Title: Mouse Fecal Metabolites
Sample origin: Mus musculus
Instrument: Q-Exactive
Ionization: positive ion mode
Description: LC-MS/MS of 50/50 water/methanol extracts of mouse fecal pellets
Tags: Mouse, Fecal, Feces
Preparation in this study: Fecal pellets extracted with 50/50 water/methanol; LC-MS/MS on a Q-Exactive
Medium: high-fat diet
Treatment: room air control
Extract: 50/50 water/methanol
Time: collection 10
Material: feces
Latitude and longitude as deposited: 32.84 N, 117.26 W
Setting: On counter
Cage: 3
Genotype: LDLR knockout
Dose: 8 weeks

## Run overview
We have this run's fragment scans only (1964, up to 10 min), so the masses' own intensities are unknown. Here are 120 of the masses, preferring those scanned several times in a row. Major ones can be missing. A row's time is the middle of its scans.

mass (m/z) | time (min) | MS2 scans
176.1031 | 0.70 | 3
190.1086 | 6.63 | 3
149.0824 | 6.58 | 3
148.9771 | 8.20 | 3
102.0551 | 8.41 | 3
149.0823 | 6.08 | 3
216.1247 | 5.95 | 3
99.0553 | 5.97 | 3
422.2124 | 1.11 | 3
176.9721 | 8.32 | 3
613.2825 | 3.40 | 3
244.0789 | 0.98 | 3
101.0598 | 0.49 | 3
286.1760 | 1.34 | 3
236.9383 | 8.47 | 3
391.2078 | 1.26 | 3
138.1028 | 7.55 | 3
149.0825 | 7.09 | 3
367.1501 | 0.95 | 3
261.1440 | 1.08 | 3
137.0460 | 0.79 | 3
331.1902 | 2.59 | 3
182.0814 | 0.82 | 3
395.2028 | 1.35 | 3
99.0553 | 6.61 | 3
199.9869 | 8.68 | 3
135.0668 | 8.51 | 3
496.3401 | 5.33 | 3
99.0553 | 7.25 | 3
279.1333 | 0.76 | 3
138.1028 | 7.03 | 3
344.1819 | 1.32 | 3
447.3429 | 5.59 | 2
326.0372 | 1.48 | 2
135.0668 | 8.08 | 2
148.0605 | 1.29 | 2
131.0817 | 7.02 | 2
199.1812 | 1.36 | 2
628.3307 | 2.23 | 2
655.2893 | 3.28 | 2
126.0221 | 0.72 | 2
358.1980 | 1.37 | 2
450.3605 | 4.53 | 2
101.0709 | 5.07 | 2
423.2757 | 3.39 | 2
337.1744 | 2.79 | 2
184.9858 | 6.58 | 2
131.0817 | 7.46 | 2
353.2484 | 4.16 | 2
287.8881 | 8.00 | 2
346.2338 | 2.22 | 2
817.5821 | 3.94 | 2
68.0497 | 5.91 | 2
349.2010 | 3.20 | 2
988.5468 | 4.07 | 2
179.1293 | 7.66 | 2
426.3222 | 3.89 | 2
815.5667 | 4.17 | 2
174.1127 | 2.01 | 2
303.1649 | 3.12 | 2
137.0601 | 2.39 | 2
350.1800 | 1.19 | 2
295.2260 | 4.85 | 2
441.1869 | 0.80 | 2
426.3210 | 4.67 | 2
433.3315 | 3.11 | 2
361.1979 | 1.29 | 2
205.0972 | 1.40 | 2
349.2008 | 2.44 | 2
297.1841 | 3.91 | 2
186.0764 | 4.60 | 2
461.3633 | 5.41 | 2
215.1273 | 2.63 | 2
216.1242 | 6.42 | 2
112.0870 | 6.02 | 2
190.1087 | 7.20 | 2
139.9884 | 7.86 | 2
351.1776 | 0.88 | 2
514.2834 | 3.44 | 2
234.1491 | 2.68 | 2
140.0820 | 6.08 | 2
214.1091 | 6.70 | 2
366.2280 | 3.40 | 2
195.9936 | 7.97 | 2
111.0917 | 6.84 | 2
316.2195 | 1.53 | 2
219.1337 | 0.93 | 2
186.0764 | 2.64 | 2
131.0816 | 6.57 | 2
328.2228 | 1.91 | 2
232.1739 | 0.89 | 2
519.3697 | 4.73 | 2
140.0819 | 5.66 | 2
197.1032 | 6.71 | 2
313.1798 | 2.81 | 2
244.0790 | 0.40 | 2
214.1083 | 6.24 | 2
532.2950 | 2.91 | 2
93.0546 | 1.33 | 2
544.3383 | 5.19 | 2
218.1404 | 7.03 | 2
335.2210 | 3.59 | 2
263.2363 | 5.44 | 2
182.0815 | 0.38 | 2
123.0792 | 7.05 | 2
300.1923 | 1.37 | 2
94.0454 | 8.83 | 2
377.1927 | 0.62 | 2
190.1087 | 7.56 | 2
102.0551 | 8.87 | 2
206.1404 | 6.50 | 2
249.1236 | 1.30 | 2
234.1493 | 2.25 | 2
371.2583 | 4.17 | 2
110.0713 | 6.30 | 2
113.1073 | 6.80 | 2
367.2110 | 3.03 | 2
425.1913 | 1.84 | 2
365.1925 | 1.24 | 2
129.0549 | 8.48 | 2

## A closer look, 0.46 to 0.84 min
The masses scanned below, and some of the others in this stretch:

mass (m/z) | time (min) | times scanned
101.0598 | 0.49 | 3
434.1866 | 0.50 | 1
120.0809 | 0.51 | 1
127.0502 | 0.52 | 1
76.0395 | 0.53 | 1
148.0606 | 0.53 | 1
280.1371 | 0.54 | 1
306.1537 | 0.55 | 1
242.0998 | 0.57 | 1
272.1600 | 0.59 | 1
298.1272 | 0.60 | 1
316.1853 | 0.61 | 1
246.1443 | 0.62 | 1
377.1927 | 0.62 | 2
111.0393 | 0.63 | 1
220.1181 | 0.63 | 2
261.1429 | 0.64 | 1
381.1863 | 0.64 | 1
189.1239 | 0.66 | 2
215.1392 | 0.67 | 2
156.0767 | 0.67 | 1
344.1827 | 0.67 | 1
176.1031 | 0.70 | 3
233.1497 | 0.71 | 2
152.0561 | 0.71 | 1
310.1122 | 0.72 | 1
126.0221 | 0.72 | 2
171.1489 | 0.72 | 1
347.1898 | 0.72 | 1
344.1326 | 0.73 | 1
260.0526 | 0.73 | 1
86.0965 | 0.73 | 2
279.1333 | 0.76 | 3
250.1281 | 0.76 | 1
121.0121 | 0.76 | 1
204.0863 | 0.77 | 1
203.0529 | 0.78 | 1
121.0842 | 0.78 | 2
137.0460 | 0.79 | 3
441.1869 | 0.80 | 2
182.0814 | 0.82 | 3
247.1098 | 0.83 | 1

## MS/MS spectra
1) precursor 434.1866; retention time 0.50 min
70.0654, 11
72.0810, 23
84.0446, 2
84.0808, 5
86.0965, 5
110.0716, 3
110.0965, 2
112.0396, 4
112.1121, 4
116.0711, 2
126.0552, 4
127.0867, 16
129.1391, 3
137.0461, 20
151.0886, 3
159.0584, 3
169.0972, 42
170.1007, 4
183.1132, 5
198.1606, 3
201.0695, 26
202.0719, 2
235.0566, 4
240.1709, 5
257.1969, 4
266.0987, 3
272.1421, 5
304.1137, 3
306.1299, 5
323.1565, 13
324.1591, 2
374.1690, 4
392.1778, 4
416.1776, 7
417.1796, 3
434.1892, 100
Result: C17H32N5O4S2+; most likely C17H31N5O4S2 as [M+H]+. No structure assigned. Estimated probability 0.85. Likely class: Carboxylic acids and derivatives.
Assigned peaks: 434.1892 precursor; 416.1776 C17H30N5O3S2+ (loss of H2O); 392.1778 C15H30N5O3S2+ (loss of C2H2O); 374.1690 C15H28N5O2S2+ (loss of C2H4O2); 323.1565 C12H27N4O2S2+; 306.1299 C12H24N3O2S2+; 304.1137 C12H22N3O2S2+; 272.1421 C12H22N3O2S+; 266.0987 C9H20N3O2S2+; 257.1969 C12H25N4O2+; 240.1709 C12H22N3O2+; 198.1606 C10H20N3O+; 183.1132 C9H15N2O2+; 169.0972 C8H13N2O2+; 159.0584 C6H11N2OS+; 129.1391 C7H17N2+; 127.0867 C6H11N2O+; 126.0552 C6H8NO2+; 116.0711 C5H10NO2+; 112.1121 C7H14N+; 112.0396 C5H6NO2+; 110.0965 C7H12N+; 110.0716 C5H8N3+; 86.0965 C5H12N+; 84.0808 C5H10N+; 84.0446 C4H6NO+; 72.0810 C4H10N+; 70.0654 C4H8N+

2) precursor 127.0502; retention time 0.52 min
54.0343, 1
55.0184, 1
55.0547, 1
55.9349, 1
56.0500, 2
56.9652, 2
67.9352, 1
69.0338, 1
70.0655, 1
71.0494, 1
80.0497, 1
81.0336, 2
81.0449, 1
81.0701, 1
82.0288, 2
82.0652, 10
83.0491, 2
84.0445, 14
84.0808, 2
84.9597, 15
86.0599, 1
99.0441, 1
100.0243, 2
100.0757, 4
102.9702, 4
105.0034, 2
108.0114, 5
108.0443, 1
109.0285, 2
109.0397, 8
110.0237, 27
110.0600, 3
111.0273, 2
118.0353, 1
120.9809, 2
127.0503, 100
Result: [M+H]+ of C5H6N2O2; a weak lead is Thymine, Cc1cnc(O)nc1O or something close to it. Estimated probability 0.65. Likely class: Diazines.
Structure candidates for C5H6N2O2 [M+H]+, most likely first: 0.34 Thymine, Cc1cnc(O)nc1O; 0.66 none of these
Assigned peaks: 127.0503 precursor; 110.0237 C5H4NO2+ (loss of NH3); 109.0397 C5H5N2O+ (loss of H2O); 84.0445 C4H6NO+ (loss of HNCO); 82.0288 C4H4NO+ (loss of CH3NO); 71.0494 C4H7O+ (loss of CN2O); 69.0338 C4H5O+ (loss of CH2N2O); 56.0500 C3H6N+ (loss of C2HNO2); 55.0547 C4H7+ (loss of CN2O2)

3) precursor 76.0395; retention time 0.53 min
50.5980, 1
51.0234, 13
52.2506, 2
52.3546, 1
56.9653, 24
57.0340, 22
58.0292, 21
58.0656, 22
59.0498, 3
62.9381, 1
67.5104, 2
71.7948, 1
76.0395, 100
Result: The ion is C2H6NO2+.

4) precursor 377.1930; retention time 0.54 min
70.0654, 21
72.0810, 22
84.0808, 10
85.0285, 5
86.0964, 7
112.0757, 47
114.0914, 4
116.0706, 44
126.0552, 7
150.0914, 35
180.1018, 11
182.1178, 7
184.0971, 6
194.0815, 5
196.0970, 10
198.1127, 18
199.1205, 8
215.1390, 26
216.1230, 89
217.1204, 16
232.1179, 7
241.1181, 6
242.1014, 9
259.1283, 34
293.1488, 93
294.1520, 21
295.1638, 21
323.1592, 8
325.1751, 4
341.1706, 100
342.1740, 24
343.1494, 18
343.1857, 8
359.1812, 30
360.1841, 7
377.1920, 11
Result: C16H29N2O8+; most likely C16H28N2O8 as [M+H]+. No structure assigned. Estimated probability 0.87. Likely class: Carboxylic acids and derivatives.
Structure candidates for C16H28N2O8 [M+H]+, most likely first: 0.09 CC(C)C(NCC(=O)C(O)C(O)C(O)CO)C(=O)N1CCCC1C(=O)O (in silico); 0.05 CC(C)C(NCC1(O)OC(CO)C(O)C1O)C(=O)N1CCCC1C(=O)O (in silico); 0.86 none of these
Assigned peaks: 377.1920 precursor; 359.1812 C16H27N2O7+ (loss of H2O); 343.1494 C15H23N2O7+; 341.1706 C16H25N2O6+ (loss of 2 H2O); 323.1592 C16H23N2O5+ (loss of 3 H2O); 295.1638 C15H23N2O4+; 293.1488 C15H21N2O4+; 259.1283 C11H19N2O5+; 242.1014 C11H16NO5+; 241.1181 C11H17N2O4+; 232.1179 C10H18NO5+; 216.1230 C10H18NO4+; 215.1390 C10H19N2O3+; 198.1127 C10H16NO3+; 196.0970 C10H14NO3+; 194.0815 C10H12NO3+; 184.0971 C9H14NO3+; 182.1178 C10H16NO2+; 180.1018 C10H14NO2+; 150.0914 C9H12NO+; 126.0552 C6H8NO2+; 116.0706 C5H10NO2+; 114.0914 C6H12NO+; 112.0757 C6H10NO+; 86.0964 C5H12N+; 85.0285 C4H5O2+; 84.0808 C5H10N+; 72.0810 C4H10N+; 70.0654 C4H8N+

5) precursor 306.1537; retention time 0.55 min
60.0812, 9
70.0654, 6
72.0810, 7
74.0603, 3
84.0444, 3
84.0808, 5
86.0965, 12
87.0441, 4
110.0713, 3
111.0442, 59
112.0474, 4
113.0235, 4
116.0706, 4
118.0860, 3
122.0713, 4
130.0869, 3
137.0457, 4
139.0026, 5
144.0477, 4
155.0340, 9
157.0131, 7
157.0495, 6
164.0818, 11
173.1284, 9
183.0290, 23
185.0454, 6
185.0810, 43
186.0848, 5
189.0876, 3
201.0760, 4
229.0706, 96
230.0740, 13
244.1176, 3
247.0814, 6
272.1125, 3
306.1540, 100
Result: Best ion formula, uncertain: C13H24NO7+. A better scan would help confirm this. Estimated probability 0.78.
Assigned peaks: 306.1540 precursor; 247.0814 C10H15O7+ (loss of C3H9N); 229.0706 C10H13O6+; 201.0760 C9H13O5+; 185.0810 C9H13O4+; 157.0495 C7H9O4+; 157.0131 C6H5O5+; 155.0340 C7H7O4+; 116.0706 C5H10NO2+; 111.0442 C6H7O2+; 87.0441 C4H7O2+; 86.0965 C5H12N+; 84.0808 C5H10N+; 72.0810 C4H10N+; 70.0654 C4H8N+; 60.0812 C3H10N+

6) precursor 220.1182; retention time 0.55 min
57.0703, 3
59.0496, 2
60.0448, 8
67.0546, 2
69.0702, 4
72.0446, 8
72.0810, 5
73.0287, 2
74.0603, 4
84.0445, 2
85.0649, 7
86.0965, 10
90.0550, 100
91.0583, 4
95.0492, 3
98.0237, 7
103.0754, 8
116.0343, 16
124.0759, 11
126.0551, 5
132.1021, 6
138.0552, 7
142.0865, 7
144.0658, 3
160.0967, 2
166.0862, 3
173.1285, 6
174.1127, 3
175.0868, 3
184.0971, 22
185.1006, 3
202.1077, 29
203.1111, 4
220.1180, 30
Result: [M+H]+, C9H17NO5, CC(C)(CO)C(O)C(=O)NCCC(=O)O, pantothenic acid [level 2]. Compound class: Organooxygen compounds.
Assigned peaks: 220.1180 precursor; 202.1077 C9H16NO4+ (loss of H2O); 184.0971 C9H14NO3+ (loss of 2 H2O); 174.1127 C8H16NO3+ (loss of CH2O2); 166.0862 C9H12NO2+ (loss of 3 H2O); 160.0967 C7H14NO3+ (*CNC(=O)C(O)C(C)(C)CO); 142.0865 C7H12NO2+ (loss of C2H6O3); 124.0759 C7H10NO+; 116.0343 C4H6NO3+ (*C(=O)NCCC(=O)O); 103.0754 C5H11O2+ (*C(O)C(C)(C)CO); 98.0237 C4H4NO2+; 95.0492 C6H7O+; 90.0550 C3H8NO2+; 86.0965 C5H12N+; 85.0649 C5H9O+; 73.0287 C3H5O2+; 72.0446 C3H6NO+; 69.0702 C5H9+; 67.0546 C5H7+; 59.0496 C3H7O+; 57.0703 C4H9+

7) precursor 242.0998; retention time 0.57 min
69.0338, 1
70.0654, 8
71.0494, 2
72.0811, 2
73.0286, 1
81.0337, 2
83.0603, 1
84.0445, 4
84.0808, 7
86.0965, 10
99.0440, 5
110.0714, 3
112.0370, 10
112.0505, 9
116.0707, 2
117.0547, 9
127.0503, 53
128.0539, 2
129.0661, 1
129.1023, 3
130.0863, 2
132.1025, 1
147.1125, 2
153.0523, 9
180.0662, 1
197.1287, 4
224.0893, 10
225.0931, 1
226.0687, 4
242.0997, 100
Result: Appears at about the same time as scan 6, and the two masses fit one molecule, C9H17NO5, as [M+H]+ there and [M+Na]+ here. The ion is then C9H17NNaO5+.
Assigned peaks: 242.0997 precursor; 226.0687 C8H13NNaO5+ (loss of CH4); 224.0893 C9H15NNaO4+ (loss of H2O); 153.0523 C6H10NaO3+ (loss of C3H7NO2); 117.0547 C5H9O3+; 112.0370 C3H7NNaO2+; 99.0440 C5H7O2+; 86.0965 C5H12N+; 84.0808 C5H10N+; 84.0445 C4H6NO+; 72.0811 C4H10N+; 70.0654 C4H8N+

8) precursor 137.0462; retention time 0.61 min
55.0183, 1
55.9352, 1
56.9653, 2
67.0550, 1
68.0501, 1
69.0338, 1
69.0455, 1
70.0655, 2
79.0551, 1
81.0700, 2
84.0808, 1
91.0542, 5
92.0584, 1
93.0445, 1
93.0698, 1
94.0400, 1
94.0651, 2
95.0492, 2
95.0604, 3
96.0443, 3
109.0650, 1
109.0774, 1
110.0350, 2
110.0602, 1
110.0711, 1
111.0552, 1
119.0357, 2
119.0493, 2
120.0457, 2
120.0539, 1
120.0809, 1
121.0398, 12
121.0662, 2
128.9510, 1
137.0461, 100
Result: Best ion formula, uncertain: C5H5N4O+. A better scan would help confirm this.

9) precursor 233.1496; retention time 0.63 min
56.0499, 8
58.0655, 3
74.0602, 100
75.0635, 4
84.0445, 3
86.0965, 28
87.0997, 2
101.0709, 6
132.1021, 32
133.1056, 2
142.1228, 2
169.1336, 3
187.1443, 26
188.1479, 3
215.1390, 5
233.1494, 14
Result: C10H21N2O4+; most likely C10H20N2O4 as [M+H]+. No structure assigned. Estimated probability 0.99. Likely class: Carboxylic acids and derivatives.
Assigned peaks: 233.1494 precursor; 215.1390 C10H19N2O3+ (loss of H2O); 187.1443 C9H19N2O2+ (loss of CH2O2); 132.1021 C6H14NO2+; 101.0709 C4H9N2O+; 86.0965 C5H12N+; 74.0602 C3H8NO+; 56.0499 C3H6N+

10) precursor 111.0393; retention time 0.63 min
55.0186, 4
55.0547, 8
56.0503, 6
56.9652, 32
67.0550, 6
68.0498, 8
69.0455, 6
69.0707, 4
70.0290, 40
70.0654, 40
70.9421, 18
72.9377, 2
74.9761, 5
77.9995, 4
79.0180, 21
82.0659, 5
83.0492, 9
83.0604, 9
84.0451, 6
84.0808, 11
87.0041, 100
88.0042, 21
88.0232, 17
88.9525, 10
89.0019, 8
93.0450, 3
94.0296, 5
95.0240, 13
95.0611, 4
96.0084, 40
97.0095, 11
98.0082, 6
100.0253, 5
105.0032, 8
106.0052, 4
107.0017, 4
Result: No formula scored well. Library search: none.

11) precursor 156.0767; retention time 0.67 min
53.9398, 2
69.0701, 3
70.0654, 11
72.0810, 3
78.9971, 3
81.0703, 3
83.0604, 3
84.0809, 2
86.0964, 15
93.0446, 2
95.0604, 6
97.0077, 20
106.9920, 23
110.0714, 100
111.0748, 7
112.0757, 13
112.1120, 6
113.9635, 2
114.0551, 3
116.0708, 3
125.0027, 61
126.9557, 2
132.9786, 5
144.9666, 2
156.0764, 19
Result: Likely histidine, NC(Cc1c[nH]cn1)C(=O)O (C6H9N3O2, [M+H]+).

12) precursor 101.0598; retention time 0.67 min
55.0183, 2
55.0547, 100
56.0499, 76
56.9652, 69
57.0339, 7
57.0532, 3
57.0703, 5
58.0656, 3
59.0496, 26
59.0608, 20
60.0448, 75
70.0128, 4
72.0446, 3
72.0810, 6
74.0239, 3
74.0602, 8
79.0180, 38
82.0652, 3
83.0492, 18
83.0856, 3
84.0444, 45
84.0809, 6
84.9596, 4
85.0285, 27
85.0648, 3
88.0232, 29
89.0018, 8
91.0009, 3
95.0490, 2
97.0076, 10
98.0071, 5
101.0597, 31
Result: The ion is C5H9O2+. Possibly formed in the source. Some main peaks are unassigned, so the spectrum may be mixed.

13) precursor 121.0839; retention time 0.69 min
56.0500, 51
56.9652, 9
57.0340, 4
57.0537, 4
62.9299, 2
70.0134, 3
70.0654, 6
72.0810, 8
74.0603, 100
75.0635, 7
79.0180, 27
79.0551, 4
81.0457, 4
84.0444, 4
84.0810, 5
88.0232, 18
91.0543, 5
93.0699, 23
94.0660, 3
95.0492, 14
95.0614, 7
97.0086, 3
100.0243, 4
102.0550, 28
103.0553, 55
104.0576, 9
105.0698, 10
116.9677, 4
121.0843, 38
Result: The ion is C8H10N+. The selected precursor is its M+1 isotope peak.

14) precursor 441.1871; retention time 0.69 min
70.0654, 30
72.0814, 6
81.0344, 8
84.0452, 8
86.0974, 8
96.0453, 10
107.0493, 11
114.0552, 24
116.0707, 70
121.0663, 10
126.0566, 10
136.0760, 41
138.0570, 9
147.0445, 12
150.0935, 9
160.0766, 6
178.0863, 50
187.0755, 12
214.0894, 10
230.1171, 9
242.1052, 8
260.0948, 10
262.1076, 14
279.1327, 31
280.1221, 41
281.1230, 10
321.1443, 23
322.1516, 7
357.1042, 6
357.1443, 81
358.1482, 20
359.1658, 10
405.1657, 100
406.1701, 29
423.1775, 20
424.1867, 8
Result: C20H29N2O9+; most likely C20H28N2O9 as [M+H]+. No structure assigned. Estimated probability 0.78.
Structure candidates for C20H28N2O9 [M+H]+, most likely first: 0.09 O=C(CNC(Cc1ccc(O)cc1)C(=O)N1CCCC1C(=O)O)C(O)C(O)C(O)CO (in silico); 0.05 O=C(O)C1CCCN1C(=O)C(Cc1ccc(O)cc1)NCC1(O)OC(CO)C(O)C1O (in silico); 0.86 none of these
Assigned peaks: 423.1775 C20H27N2O8+ (loss of H2O); 405.1657 C20H25N2O7+ (loss of 2 H2O); 357.1443 C19H21N2O5+; 322.1516 C13H24NO8+; 321.1443 C16H21N2O5+; 280.1221 C17H16N2O2+•; 279.1327 C14H19N2O4+; 262.1076 C14H16NO4+; 230.1171 C14H16NO2+; 187.0755 C12H11O2+; 178.0863 C10H12NO2+; 160.0766 C10H10NO+; 147.0445 C9H7O2+; 136.0760 C8H10NO+; 116.0707 C5H10NO2+; 114.0552 C5H8NO2+; 107.0493 C7H7O+; 96.0453 C5H6NO+; 86.0974 C5H12N+; 84.0452 C4H6NO+; 81.0344 C5H5O+; 72.0814 C4H10N+; 70.0654 C4H8N+

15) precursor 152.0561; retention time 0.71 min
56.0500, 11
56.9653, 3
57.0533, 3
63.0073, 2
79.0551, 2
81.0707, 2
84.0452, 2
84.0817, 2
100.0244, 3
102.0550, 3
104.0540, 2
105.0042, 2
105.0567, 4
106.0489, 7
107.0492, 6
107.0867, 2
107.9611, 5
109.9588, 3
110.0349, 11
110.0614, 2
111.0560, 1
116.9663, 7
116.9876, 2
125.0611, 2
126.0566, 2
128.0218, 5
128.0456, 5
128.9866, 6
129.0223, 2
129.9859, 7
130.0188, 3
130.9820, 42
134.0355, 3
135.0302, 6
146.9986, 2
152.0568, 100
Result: The ion is C5H6N5O+.

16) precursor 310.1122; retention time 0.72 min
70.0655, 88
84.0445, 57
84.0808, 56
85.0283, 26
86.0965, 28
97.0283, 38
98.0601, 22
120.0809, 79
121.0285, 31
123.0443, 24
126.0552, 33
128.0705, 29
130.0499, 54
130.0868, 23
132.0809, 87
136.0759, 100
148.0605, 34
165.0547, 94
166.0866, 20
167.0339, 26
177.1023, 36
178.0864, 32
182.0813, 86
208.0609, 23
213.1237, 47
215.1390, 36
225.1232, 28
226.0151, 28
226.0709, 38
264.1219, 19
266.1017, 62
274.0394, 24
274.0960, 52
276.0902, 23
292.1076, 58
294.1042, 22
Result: C11H20NO9+; most likely C11H19NO9 as [M+H]+. No structure assigned. A better scan would help confirm this. Estimated probability 0.79.
Structure candidates for C11H19NO9 [M+H]+, most likely first: 0.28 N-acetylneuraminate, CC(=O)NC1C(O)CC(O)(C(=O)O)OC1C(O)C(O)CO; 0.19 Aceneuramic acid, CC(=O)NC(C(O)CC(=O)C(=O)O)C(O)C(O)C(O)CO; 0.13 CC(=O)NC(C(O)C(O)CO)C1OC(O)(C(=O)O)CC1O; 0.05 CC(=O)NC1C(O)CC2(OC1C(O)C(O)CO)OC2(O)O; 0.04 CC(=O)NC1C(O)CC(O)(C(=O)O)OC(C(O)CO)C1O; 0.31 none of these
Assigned peaks: 226.0709 C10H12NO5+; 208.0609 C10H10NO4+; 182.0813 C9H12NO3+; 178.0864 C10H12NO2+; 167.0339 C8H7O4+; 166.0866 C9H12NO2+; 165.0547 C9H9O3+; 148.0605 C5H10NO4+; 136.0759 C8H10NO+; 132.0809 C9H10N+; 130.0868 C6H12NO2+; 130.0499 C5H8NO3+; 128.0705 C6H10NO2+; 126.0552 C6H8NO2+; 123.0443 C7H7O2+; 121.0285 C7H5O2+; 120.0809 C8H10N+; 98.0601 C5H8NO+; 97.0283 C5H5O2+; 86.0965 C5H12N+; 85.0283 C4H5O2+; 84.0808 C5H10N+; 84.0445 C4H6NO+; 70.0655 C4H8N+

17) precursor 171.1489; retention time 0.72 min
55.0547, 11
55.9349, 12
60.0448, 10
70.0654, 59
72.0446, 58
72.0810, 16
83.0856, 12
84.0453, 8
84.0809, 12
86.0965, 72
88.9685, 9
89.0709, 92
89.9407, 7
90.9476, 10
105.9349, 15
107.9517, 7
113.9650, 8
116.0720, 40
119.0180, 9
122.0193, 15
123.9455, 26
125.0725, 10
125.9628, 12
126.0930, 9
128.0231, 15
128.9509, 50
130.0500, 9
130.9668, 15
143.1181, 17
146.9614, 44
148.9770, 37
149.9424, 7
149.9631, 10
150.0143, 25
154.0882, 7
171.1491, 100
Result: C9H19N2O+; most likely C9H18N2O as [M+H]+. No structure assigned.

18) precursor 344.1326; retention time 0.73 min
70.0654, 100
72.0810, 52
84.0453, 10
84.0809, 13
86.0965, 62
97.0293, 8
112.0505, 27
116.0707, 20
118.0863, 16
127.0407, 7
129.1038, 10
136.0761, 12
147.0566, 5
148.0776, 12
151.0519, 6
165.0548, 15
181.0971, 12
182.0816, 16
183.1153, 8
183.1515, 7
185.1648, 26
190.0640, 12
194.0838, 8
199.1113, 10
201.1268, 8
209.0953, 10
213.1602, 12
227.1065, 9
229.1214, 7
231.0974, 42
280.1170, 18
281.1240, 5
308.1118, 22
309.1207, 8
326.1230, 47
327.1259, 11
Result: [M+H]+ of C15H21NO8; probably N-Fructosyl tyrosine, O=C(O)C(Cc1ccc(O)cc1)NCC1(O)OC(CO)C(O)C1O or a near isomer. Estimated probability 0.75. Likely class: Carboxylic acids and derivatives.
Structure candidates for C15H21NO8 [M+H]+, most likely first: 0.23 N-Fructosyl tyrosine, O=C(O)C(Cc1ccc(O)cc1)NCC1(O)OC(CO)C(O)C1O; 0.08 N-(1-deoxy-fructopyranos-1-yl)-tyrosine betaine, O=C(O)C(Cc1ccc(O)cc1)NCC1(O)OCC(O)C(O)C1O; 0.04 O=C(O)C(Cc1ccc(O)cc1)NCC(=O)C(O)C(O)C(O)CO; 0.03 NC(Cc1ccc(O)cc1)C(=O)OCC1(O)OC(CO)C(O)C1O; 0.62 none of these
Assigned peaks: 326.1230 C15H20NO7+ (loss of H2O); 308.1118 C15H18NO6+ (loss of 2 H2O); 280.1170 C14H18NO5+ (loss of CH2O2 + H2O); 201.1268 C14H17O+; 199.1113 C14H15O+; 182.0816 C9H12NO3+; 165.0548 C9H9O3+; 136.0761 C8H10NO+; 118.0863 C5H12NO2+; 116.0707 C5H10NO2+; 97.0293 C5H5O2+; 86.0965 C5H12N+; 84.0809 C5H10N+; 84.0453 C4H6NO+; 72.0810 C4H10N+; 70.0654 C4H8N+

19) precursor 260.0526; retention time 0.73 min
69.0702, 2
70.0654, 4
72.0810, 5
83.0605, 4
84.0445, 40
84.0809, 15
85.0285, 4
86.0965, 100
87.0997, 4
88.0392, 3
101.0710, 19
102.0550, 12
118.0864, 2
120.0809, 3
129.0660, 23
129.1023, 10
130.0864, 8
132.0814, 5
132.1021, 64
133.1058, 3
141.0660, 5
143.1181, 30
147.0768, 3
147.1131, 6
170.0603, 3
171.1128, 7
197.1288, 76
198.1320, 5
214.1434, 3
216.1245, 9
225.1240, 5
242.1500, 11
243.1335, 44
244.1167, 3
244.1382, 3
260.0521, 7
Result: Small ions: 102.0550 C4H8NO2+, 101.0710 C4H9N2O+, 84.0445 C4H6NO+. No formula scored well. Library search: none.

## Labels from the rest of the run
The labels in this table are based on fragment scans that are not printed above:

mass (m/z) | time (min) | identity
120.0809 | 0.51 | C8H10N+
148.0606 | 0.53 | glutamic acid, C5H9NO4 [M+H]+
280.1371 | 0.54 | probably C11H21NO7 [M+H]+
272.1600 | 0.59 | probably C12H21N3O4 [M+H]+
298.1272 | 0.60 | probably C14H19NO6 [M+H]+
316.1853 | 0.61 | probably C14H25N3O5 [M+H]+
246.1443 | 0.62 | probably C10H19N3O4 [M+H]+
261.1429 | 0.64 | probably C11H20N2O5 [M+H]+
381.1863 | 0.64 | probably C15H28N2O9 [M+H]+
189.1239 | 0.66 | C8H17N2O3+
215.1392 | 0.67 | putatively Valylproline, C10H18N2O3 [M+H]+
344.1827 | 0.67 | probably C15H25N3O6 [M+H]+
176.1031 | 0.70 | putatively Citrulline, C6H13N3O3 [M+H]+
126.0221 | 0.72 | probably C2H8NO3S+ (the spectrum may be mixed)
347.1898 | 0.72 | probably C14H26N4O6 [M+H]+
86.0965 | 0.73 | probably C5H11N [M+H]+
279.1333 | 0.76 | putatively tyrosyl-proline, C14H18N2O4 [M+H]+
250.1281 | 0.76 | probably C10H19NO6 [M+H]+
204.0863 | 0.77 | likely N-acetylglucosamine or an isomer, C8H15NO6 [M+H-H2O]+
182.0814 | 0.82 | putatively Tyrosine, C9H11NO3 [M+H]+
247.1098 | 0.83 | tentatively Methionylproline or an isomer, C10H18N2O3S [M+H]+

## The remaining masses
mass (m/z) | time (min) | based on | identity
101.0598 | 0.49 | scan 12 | probably C5H9O2+ (the spectrum may be mixed)
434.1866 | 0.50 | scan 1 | probably C17H31N5O4S2 [M+H]+
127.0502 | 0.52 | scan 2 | tentatively Thymine or an isomer, C5H6N2O2 [M+H]+
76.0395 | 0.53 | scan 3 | probably C2H6NO2+
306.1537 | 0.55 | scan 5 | tentatively C13H24NO7+
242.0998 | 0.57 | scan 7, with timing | probably [M+Na]+ of the molecule that gives 220.1181 (putatively pantothenic acid)
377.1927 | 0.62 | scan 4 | probably C16H28N2O8 [M+H]+
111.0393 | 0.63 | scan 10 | unknown
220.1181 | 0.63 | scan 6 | putatively pantothenic acid, C9H17NO5 [M+H]+
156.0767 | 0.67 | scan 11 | likely histidine, C6H9N3O2 [M+H]+
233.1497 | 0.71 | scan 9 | probably C10H20N2O4 [M+H]+
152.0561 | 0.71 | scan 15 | probably C5H6N5O+
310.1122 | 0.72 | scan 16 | probably C11H19NO9 [M+H]+
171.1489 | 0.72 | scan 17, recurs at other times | probably C9H18N2O [M+H]+ (perhaps background, or a peak's tail)
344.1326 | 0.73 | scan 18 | likely N-Fructosyl tyrosine or an isomer, C15H21NO8 [M+H]+
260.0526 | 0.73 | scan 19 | unknown
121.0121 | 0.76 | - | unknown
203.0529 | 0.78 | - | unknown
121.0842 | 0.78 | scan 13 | perhaps an isotope peak of C8H10N+
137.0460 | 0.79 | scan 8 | tentatively C5H5N4O+
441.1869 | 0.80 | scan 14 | probably C20H28N2O9 [M+H]+

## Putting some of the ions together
- At 0.63 min, 2 masses probably come from one molecule, putatively pantothenic acid (C9H17NO5): 220.1181 [M+H]+ and 242.0998 [M+Na]+.